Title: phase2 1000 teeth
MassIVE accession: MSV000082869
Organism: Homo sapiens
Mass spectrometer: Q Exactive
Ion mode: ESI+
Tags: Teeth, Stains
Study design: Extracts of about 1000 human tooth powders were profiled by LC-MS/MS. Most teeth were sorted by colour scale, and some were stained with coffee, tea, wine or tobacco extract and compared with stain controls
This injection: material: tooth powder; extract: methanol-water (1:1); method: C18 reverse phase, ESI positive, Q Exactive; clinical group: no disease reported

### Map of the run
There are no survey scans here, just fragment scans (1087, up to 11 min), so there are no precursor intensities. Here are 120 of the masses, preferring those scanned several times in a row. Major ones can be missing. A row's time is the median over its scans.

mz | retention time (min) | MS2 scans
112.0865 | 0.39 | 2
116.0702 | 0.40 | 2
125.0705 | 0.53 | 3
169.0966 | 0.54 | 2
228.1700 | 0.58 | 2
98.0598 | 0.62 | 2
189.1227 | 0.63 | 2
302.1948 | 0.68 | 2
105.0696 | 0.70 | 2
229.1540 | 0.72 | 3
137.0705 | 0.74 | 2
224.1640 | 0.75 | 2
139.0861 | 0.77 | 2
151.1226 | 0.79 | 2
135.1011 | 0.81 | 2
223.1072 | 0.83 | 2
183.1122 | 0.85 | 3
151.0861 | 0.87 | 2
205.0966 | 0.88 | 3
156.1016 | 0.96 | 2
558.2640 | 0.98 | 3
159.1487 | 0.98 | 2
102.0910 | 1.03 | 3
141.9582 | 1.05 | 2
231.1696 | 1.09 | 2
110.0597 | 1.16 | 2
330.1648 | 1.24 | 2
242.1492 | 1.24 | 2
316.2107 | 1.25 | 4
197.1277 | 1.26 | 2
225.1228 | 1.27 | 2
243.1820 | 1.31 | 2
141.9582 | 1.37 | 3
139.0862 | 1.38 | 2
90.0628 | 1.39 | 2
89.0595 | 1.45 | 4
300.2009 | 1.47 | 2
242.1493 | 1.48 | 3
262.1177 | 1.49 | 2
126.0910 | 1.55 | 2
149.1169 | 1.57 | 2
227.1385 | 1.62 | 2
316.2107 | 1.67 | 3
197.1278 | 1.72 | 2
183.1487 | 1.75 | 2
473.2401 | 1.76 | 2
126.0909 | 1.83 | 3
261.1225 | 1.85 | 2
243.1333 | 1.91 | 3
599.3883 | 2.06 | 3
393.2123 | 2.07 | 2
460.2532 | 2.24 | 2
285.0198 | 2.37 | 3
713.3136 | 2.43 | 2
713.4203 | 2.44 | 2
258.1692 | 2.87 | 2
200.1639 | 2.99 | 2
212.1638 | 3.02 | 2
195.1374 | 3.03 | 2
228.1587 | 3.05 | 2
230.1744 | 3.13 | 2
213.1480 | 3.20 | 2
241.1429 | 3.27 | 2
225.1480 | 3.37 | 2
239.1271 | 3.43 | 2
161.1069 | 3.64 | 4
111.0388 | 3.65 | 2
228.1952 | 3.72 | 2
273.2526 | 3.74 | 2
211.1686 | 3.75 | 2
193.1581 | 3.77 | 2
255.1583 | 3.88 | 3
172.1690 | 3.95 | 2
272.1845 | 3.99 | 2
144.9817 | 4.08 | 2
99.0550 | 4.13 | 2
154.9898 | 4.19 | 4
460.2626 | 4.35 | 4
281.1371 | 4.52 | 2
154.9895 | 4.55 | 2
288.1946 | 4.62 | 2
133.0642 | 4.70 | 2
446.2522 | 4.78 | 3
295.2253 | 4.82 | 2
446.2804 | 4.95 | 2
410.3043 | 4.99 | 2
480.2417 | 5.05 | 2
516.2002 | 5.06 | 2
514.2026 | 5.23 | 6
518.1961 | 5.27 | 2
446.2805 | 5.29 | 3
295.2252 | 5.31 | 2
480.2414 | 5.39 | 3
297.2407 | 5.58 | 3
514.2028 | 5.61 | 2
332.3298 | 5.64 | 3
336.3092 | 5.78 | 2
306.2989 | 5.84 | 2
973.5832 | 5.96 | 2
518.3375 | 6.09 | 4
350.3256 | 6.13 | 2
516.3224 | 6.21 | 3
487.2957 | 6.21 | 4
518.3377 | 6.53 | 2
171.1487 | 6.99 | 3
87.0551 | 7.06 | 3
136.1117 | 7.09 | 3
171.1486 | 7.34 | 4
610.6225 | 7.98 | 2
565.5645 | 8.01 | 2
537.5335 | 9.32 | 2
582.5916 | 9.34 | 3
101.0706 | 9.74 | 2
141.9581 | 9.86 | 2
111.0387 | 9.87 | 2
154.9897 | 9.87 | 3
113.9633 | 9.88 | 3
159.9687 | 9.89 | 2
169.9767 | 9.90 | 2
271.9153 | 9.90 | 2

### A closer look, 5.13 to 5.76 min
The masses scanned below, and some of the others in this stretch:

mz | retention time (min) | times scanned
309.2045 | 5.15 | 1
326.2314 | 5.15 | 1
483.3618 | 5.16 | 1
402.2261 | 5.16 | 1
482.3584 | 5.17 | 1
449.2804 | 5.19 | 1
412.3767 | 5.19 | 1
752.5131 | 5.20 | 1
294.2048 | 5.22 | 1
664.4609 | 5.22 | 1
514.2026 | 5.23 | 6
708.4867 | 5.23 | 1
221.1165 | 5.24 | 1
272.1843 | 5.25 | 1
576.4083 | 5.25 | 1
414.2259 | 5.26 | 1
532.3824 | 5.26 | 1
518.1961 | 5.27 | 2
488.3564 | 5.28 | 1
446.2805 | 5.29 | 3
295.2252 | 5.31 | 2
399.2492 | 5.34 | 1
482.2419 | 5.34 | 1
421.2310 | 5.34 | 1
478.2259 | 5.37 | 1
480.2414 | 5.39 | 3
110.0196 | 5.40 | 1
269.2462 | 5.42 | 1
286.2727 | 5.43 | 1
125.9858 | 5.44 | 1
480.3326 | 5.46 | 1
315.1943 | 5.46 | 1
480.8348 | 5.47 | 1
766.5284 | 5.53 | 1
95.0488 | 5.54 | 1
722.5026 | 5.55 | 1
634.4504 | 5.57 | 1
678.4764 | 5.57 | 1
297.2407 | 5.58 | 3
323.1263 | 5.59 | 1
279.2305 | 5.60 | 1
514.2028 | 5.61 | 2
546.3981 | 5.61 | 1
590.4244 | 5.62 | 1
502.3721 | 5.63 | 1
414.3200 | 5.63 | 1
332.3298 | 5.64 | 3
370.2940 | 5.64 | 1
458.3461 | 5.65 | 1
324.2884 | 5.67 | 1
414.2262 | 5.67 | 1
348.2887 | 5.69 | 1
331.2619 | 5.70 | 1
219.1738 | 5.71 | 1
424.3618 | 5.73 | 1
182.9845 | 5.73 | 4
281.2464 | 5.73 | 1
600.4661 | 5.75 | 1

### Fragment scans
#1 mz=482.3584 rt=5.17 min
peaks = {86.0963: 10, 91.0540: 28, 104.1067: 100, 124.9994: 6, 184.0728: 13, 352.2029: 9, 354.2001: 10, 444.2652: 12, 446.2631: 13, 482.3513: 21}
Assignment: Fragments: 184.0728 C5H15NO4P+, 104.1067 C5H14NO+, 91.0540 C7H7+. Ion C24H53NO6P+, likely [M+H]+ of C24H52NO6P; structure open. Confidence 0.96. Likely class: Glycerophospholipids.

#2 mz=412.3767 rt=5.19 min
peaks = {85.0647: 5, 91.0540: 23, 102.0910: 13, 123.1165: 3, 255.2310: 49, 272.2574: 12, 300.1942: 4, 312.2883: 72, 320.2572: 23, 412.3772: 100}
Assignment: Ion C25H50NO3+, likely [M+H]+ of C25H49NO3; structure open. Confidence 0.82. Likely class: Fatty Acyls. A better scan would help confirm this.
Ranked candidates for C25H49NO3 [M+H]+: CCCCCCCCCCCCCC(=O)OCCN1C(C)(C)CC(O)CC1(C)C (in silico), p=15%; other, p=85%

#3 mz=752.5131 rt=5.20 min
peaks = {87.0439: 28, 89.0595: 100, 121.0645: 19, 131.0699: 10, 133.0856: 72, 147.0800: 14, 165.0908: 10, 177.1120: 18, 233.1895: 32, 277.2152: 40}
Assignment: Tentatively CC(C)(C)CC(C)(C)c1ccc(OCCOCCOCCOCCOCCOCCOCCOCCOCCOCCOCCOCCO)cc1 (C38H70O13, [M+NH4]+). Confidence 0.59. Likely class: Benzene and substituted derivatives.
Ranked candidates for C38H70O13 [M+NH4]+: CC(C)(C)CC(C)(C)c1ccc(OCCOCCOCCOCCOCCOCCOCCOCCOCCOCCOCCOCCO)cc1, p=59%; CCCCCCCCc1ccc(OCCOCCOCCOCCOCCOCCOCCOCCOCCOCCOCCOCCO)cc1, p=8%; other, p=33%

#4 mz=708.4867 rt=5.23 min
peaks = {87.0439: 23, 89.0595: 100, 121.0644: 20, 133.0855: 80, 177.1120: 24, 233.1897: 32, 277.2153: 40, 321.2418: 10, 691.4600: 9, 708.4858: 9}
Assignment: Tentatively Octoxynol-11, CC(C)(C)CC(C)(C)c1ccc(OCCOCCOCCOCCOCCOCCOCCOCCOCCOCCOCCO)cc1 (C36H66O12, [M+NH4]+). Confidence 0.58.
Ranked candidates for C36H66O12 [M+NH4]+: Octoxynol-11, CC(C)(C)CC(C)(C)c1ccc(OCCOCCOCCOCCOCCOCCOCCOCCOCCOCCOCCO)cc1, p=58%; CCCCCCCCc1ccc(OCCOCCOCCOCCOCCOCCOCCOCCOCCOCCOCCO)cc1, p=8%; other, p=34%

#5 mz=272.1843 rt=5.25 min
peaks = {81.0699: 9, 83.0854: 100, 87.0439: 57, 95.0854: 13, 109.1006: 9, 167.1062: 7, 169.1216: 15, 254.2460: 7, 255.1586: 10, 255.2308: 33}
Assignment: Fragment formulas: 255.1586 C14H23O4+, 169.1216 C10H17O2+, 109.1006 C8H13+, 95.0854 C7H11+, 87.0439 C4H7O2+, 83.0854 C6H11+. Tentatively 6-(2-methylprop-2-enoyloxy)hexyl 2-methylprop-2-enoate, C=C(C)C(=O)OCCCCCCOC(=O)C(=C)C (C14H22O4, [M+NH4]+). Confidence 0.61.
Ranked candidates for C14H22O4 [M+NH4]+: 6-(2-methylprop-2-enoyloxy)hexyl 2-methylprop-2-enoate, C=C(C)C(=O)OCCCCCCOC(=O)C(=C)C, p=61%; 6-but-2-enoyloxyhexyl but-2-enoate, CC=CC(=O)OCCCCCCOC(=O)C=CC, p=5%; other, p=34%

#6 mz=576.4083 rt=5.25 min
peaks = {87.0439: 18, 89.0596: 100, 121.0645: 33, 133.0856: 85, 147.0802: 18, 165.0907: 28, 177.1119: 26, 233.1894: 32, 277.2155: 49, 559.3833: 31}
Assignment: Tentatively Anapoe-X-114, CC(C)(C)CC(C)(C)c1ccc(OCCOCCOCCOCCOCCOCCOCCOCCO)cc1 (C30H54O9, [M+NH4]+). Confidence 0.53.
Ranked candidates for C30H54O9 [M+NH4]+: Anapoe-X-114, CC(C)(C)CC(C)(C)c1ccc(OCCOCCOCCOCCOCCOCCOCCOCCO)cc1, p=53%; CCCCCCCCc1ccc(OCCOCCOCCOCCOCCOCCOCCOCCO)cc1, p=11%; other, p=36%

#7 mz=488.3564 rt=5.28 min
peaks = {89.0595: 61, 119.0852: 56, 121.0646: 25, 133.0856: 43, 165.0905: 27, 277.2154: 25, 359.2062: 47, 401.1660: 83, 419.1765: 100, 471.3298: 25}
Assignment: The ion is C26H50NO7+. Confidence 1.00. Likely class: Benzene and substituted derivatives.

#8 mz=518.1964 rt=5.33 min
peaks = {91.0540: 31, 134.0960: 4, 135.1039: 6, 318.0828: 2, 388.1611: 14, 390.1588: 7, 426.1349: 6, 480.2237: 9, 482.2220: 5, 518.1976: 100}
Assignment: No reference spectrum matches. No formula scored well. Low-mass fragments fit 134.0960 C9H12N+, 91.0540 C7H7+. Possible markers: 91.0540 (benzyl or tropylium).

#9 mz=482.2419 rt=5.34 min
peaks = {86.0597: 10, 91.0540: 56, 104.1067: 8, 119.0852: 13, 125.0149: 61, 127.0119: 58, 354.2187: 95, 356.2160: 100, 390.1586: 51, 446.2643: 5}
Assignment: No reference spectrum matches. No formula scored well. Low-mass fragments fit 119.0852 C9H11+, 104.1067 C5H14NO+, 91.0540 C7H7+, 86.0597 C4H8NO+. Possible markers: 91.0540 (benzyl or tropylium).

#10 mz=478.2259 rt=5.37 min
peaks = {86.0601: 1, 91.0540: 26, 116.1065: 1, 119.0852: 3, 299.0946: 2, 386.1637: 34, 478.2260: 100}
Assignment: Ion formula probably C34H28N3+. Confidence 0.52.
Ranked candidates for C34H27N3 [M+H]+: Nc1c2c(nc3c1c(-c1ccccc1)c(-c1ccccc1)n3Cc1ccccc1)-c1ccccc1CC2, p=10%; other, p=90%

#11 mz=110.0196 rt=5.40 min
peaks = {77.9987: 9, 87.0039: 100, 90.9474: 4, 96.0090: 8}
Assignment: Likely inorganic or metal-containing ion. A better scan would help confirm this. Confidence 0.90.

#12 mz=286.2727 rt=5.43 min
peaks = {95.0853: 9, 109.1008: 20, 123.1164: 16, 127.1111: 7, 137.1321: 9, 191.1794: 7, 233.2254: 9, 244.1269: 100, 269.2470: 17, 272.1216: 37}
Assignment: Assigned product ions: 269.2470 C17H33O2+, 123.1164 C9H15+, 109.1008 C8H13+. Ion C17H36NO2+, likely [M+NH4]+ of C17H32O2; structure open.

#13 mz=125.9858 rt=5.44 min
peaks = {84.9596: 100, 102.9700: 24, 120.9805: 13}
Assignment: Probably not a sample metabolite as such: calcium adduct ion, CaC3H4NO2+. Confidence 0.65.

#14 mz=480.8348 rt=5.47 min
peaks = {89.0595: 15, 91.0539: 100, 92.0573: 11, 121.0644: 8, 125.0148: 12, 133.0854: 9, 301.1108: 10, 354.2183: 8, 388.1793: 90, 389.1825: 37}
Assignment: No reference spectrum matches. No formula scored well. Low-mass fragments fit 133.0854 C6H13O3+, 121.0644 C8H9O+, 91.0539 C7H7+, 89.0595 C4H9O2+. Possible markers: 91.0539 (benzyl or tropylium).

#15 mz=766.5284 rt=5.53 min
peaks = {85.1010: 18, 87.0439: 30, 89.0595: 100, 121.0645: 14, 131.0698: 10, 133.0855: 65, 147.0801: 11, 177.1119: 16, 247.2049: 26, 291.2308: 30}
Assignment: Tentatively CCCCCCCCCc1ccc(OCCOCCOCCOCCOCCOCCOCCOCCOCCOCCOCCOCCO)cc1 or a related isomer (C39H72O13, [M+NH4]+). Confidence 0.52.
Ranked candidates for C39H72O13 [M+NH4]+: CCCCCCCCCc1ccc(OCCOCCOCCOCCOCCOCCOCCOCCOCCOCCOCCOCCO)cc1, p=33%; CCCCCCC(C)(C)c1ccc(OCCOCCOCCOCCOCCOCCOCCOCCOCCOCCOCCOCCO)cc1, p=4%; other, p=63%

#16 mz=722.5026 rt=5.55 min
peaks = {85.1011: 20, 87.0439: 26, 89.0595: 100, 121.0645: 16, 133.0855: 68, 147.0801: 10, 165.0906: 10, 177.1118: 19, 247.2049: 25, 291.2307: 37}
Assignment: Tentatively CCCCCCCCCc1ccc(OCCOCCOCCOCCOCCOCCOCCOCCOCCOCCOCCO)cc1 or a related isomer (C37H68O12, [M+NH4]+). Confidence 0.52. Likely class: Phenol ethers.
Ranked candidates for C37H68O12 [M+NH4]+: CCCCCCCCCc1ccc(OCCOCCOCCOCCOCCOCCOCCOCCOCCOCCOCCO)cc1, p=37%; CCCCCCC(C)(C)c1ccc(OCCOCCOCCOCCOCCOCCOCCOCCOCCOCCOCCO)cc1, p=11%; CCC(C)CCC(CC)c1ccc(OCCOCCOCCOCCOCCOCCOCCOCCOCCOCCOCCO)cc1, p=6%; other, p=46%

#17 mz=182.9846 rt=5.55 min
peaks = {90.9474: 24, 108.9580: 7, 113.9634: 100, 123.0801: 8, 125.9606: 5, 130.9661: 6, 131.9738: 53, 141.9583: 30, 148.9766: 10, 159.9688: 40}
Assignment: Likely inorganic or metal-containing ion. Confidence 0.80.

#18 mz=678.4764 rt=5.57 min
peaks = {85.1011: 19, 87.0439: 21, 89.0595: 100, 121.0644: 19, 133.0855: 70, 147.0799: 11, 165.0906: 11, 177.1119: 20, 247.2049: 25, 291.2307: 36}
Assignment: Tentatively CCCCCCCCCc1ccc(OCCOCCOCCOCCOCCOCCOCCOCCOCCOCCO)cc1 or a related isomer (C35H64O11, [M+NH4]+). Confidence 0.52. Likely class: Phenol ethers.
Ranked candidates for C35H64O11 [M+NH4]+: CCCCCCCCCc1ccc(OCCOCCOCCOCCOCCOCCOCCOCCOCCOCCO)cc1, p=18%; CCCCCCC(C)(C)c1ccc(OCCOCCOCCOCCOCCOCCOCCOCCOCCOCCO)cc1, p=14%; CC(C)CC(C)CC(C)c1ccc(OCCOCCOCCOCCOCCOCCOCCOCCOCCOCCO)cc1, p=6%; other, p=62%

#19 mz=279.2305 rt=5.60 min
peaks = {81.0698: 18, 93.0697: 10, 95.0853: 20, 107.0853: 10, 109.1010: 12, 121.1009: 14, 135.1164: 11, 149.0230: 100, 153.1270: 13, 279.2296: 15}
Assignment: The ion is C18H31O2+. Confidence 1.00. Likely class: Fatty Acyls.

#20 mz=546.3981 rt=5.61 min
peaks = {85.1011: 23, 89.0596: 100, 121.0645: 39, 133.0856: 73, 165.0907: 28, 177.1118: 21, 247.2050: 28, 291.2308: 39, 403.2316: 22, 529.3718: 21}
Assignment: Fragments: 291.2308 C19H31O2+, 121.0645 C8H9O+. Tentatively CCCCCCCCCc1ccc(OCCOCCOCCOCCOCCOCCOCCO)cc1 or a related isomer (C29H52O8, [M+NH4]+). Confidence 0.52. Likely class: Benzene and substituted derivatives.
Ranked candidates for C29H52O8 [M+NH4]+: CCCCCCCCCc1ccc(OCCOCCOCCOCCOCCOCCOCCO)cc1, p=22%; CCCCCCC(C)(C)c1ccc(OCCOCCOCCOCCOCCOCCOCCO)cc1, p=18%; other, p=60%

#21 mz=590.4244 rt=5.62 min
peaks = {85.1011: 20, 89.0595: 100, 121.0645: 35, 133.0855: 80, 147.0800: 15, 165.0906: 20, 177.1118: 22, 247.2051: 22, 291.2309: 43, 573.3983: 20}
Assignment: Assigned ions: 573.3983 C31H57O9+, 291.2309 C19H31O2+, 247.2051 C17H27O+, 165.0906 C10H13O2+, 121.0645 C8H9O+, 85.1011 C6H13+. Tentatively CCCCCCCCCc1ccc(OCCOCCOCCOCCOCCOCCOCCOCCO)cc1 or a related isomer (C31H56O9, [M+NH4]+). Confidence 0.52. Likely class: Phenol ethers.
Ranked candidates for C31H56O9 [M+NH4]+: CCCCCCCCCc1ccc(OCCOCCOCCOCCOCCOCCOCCOCCO)cc1, p=30%; CCCCCCC(C)(C)c1ccc(OCCOCCOCCOCCOCCOCCOCCOCCO)cc1, p=20%; other, p=50%

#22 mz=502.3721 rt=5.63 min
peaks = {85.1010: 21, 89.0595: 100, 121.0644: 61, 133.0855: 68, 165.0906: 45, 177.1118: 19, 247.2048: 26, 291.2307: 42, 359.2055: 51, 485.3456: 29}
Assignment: Ion C27H52NO7+, likely [M+NH4]+ of C27H48O7; structure open. Confidence 1.00. Likely class: Benzene and substituted derivatives.
Ranked candidates for C27H48O7 [M+NH4]+: CCCCCCC(C)(C)c1ccc(OCCOCCOCCOCCOCCOCCO)cc1, p=21%; CCCCCCCCCc1ccc(OCCOCCOCCOCCOCCOCCO)cc1, p=14%; other, p=65%

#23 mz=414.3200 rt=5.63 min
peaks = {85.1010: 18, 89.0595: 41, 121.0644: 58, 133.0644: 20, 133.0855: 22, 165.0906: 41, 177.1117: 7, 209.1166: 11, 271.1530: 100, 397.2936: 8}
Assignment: Assigned product ions: 271.1530 C14H23O5+, 165.0906 C10H13O2+, 133.0644 C9H9O+, 121.0644 C8H9O+. Ion C23H44NO5+, likely [M+NH4]+ of C23H40O5; structure open. Confidence 1.00.

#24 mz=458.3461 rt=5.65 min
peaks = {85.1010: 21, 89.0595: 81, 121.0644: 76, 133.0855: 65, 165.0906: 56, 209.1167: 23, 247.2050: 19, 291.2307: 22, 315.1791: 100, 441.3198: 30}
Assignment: Assigned ions: 315.1791 C16H27O6+, 165.0906 C10H13O2+, 121.0644 C8H9O+. Ion C25H48NO6+, likely [M+NH4]+ of C25H44O6; structure open. Confidence 1.00. Likely class: Benzene and substituted derivatives.
Ranked candidates for C25H44O6 [M+NH4]+: CCCCCCC(C)(C)c1ccc(OCCOCCOCCOCCOCCO)cc1, p=28%; CCCCCCCCCc1ccc(OCCOCCOCCOCCOCCO)cc1, p=14%; other, p=58%

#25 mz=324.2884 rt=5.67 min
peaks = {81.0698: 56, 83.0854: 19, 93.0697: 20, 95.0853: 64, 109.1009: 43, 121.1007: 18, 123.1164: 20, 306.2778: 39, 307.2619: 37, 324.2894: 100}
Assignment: Ion C20H38NO2+, likely [M+H]+ of C20H37NO2; structure open. Confidence 0.96.

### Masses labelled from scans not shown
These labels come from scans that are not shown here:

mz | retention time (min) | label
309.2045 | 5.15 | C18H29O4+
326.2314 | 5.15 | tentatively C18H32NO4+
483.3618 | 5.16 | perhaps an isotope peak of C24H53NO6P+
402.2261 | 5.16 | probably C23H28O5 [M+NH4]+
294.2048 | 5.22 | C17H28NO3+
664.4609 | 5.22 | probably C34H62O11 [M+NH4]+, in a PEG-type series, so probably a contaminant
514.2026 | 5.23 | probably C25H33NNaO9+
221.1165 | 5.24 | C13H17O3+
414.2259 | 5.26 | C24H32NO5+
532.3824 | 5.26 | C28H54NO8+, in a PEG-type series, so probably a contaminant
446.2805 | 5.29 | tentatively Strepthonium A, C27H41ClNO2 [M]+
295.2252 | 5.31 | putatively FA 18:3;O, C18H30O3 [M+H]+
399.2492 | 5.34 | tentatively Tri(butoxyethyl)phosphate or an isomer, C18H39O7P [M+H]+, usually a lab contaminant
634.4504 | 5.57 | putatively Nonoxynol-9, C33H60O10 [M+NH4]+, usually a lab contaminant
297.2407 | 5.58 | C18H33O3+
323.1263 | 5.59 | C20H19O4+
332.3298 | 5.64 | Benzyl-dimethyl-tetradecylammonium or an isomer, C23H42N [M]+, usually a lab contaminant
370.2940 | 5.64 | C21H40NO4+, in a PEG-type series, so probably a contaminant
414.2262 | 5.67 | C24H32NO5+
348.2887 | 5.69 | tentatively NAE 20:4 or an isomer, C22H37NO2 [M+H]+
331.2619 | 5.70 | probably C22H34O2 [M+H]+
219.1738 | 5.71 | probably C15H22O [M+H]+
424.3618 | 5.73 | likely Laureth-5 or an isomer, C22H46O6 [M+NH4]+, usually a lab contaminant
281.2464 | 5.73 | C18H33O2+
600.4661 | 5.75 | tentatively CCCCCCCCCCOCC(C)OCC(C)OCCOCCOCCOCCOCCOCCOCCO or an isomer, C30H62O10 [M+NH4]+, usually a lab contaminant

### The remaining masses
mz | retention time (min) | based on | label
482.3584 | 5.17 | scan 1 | probably C24H52NO6P [M+H]+
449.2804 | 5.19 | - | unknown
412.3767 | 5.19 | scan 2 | probably C25H49NO3 [M+H]+
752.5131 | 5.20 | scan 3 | tentatively CC(C)(C)CC(C)(C)c1ccc(OCCOCCOCCOCCOCCOCCOCCOCCOCCOCCOCCOCCO)cc1, C38H70O13 [M+NH4]+, usually a lab contaminant
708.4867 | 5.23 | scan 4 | tentatively Octoxynol-11, C36H66O12 [M+NH4]+, usually a lab contaminant
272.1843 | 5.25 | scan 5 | tentatively 6-(2-methylprop-2-enoyloxy)hexyl 2-methylprop-2-enoate, C14H22O4 [M+NH4]+
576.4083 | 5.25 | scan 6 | tentatively Anapoe-X-114, C30H54O9 [M+NH4]+, usually a lab contaminant
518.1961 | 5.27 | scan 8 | unknown
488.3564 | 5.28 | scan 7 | C26H50NO7+, in a PEG-type series, so probably a contaminant
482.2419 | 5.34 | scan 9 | unknown
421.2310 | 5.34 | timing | probably [M+Na]+ of the molecule that gives 399.2492 (tentatively Tri(butoxyethyl)phosphate or an isomer), usually a lab contaminant
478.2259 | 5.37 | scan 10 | tentatively C34H28N3+
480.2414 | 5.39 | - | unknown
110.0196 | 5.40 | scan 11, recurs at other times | probably an inorganic or metal-containing ion (perhaps background, or a peak's tail)
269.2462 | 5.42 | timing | probably [M+H]+ of the molecule that gives 286.2727 (C17H32O2)
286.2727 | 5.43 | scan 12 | probably C17H32O2 [M+NH4]+
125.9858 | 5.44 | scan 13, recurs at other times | probably a calcium adduct ion (perhaps background, or a peak's tail)
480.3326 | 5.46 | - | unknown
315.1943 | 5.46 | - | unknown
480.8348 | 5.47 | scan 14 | unknown
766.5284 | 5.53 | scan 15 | tentatively CCCCCCCCCc1ccc(OCCOCCOCCOCCOCCOCCOCCOCCOCCOCCOCCOCCO)cc1 or an isomer, C39H72O13 [M+NH4]+, usually a lab contaminant
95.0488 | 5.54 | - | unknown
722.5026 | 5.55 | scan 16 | tentatively CCCCCCCCCc1ccc(OCCOCCOCCOCCOCCOCCOCCOCCOCCOCCOCCO)cc1 or an isomer, C37H68O12 [M+NH4]+, usually a lab contaminant
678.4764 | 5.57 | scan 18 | tentatively CCCCCCCCCc1ccc(OCCOCCOCCOCCOCCOCCOCCOCCOCCOCCO)cc1 or an isomer, C35H64O11 [M+NH4]+, usually a lab contaminant
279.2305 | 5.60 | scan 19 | C18H31O2+
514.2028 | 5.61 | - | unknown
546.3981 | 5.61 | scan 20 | tentatively CCCCCCCCCc1ccc(OCCOCCOCCOCCOCCOCCOCCO)cc1 or an isomer, C29H52O8 [M+NH4]+, usually a lab contaminant
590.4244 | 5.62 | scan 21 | tentatively CCCCCCCCCc1ccc(OCCOCCOCCOCCOCCOCCOCCOCCO)cc1 or an isomer, C31H56O9 [M+NH4]+, usually a lab contaminant
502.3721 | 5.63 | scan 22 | probably C27H48O7 [M+NH4]+, in a PEG-type series, so probably a contaminant
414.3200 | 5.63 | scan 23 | probably C23H40O5 [M+NH4]+, in a PEG-type series, so probably a contaminant
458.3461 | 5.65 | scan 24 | probably C25H44O6 [M+NH4]+, in a PEG-type series, so probably a contaminant
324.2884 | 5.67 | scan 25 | probably C20H37NO2 [M+H]+
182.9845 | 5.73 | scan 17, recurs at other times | probably an inorganic or metal-containing ion (perhaps background, or a peak's tail)

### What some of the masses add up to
- At 5.34 min, 2 masses probably come from one molecule, tentatively Tri(butoxyethyl)phosphate or an isomer (C18H39O7P), usually a lab contaminant: 399.2492 [M+H]+ and 421.2310 [M+Na]+.
- At 5.43 min, 2 masses probably come from one molecule, C17H32O2: 286.2727 [M+NH4]+ and 269.2462 [M+H]+.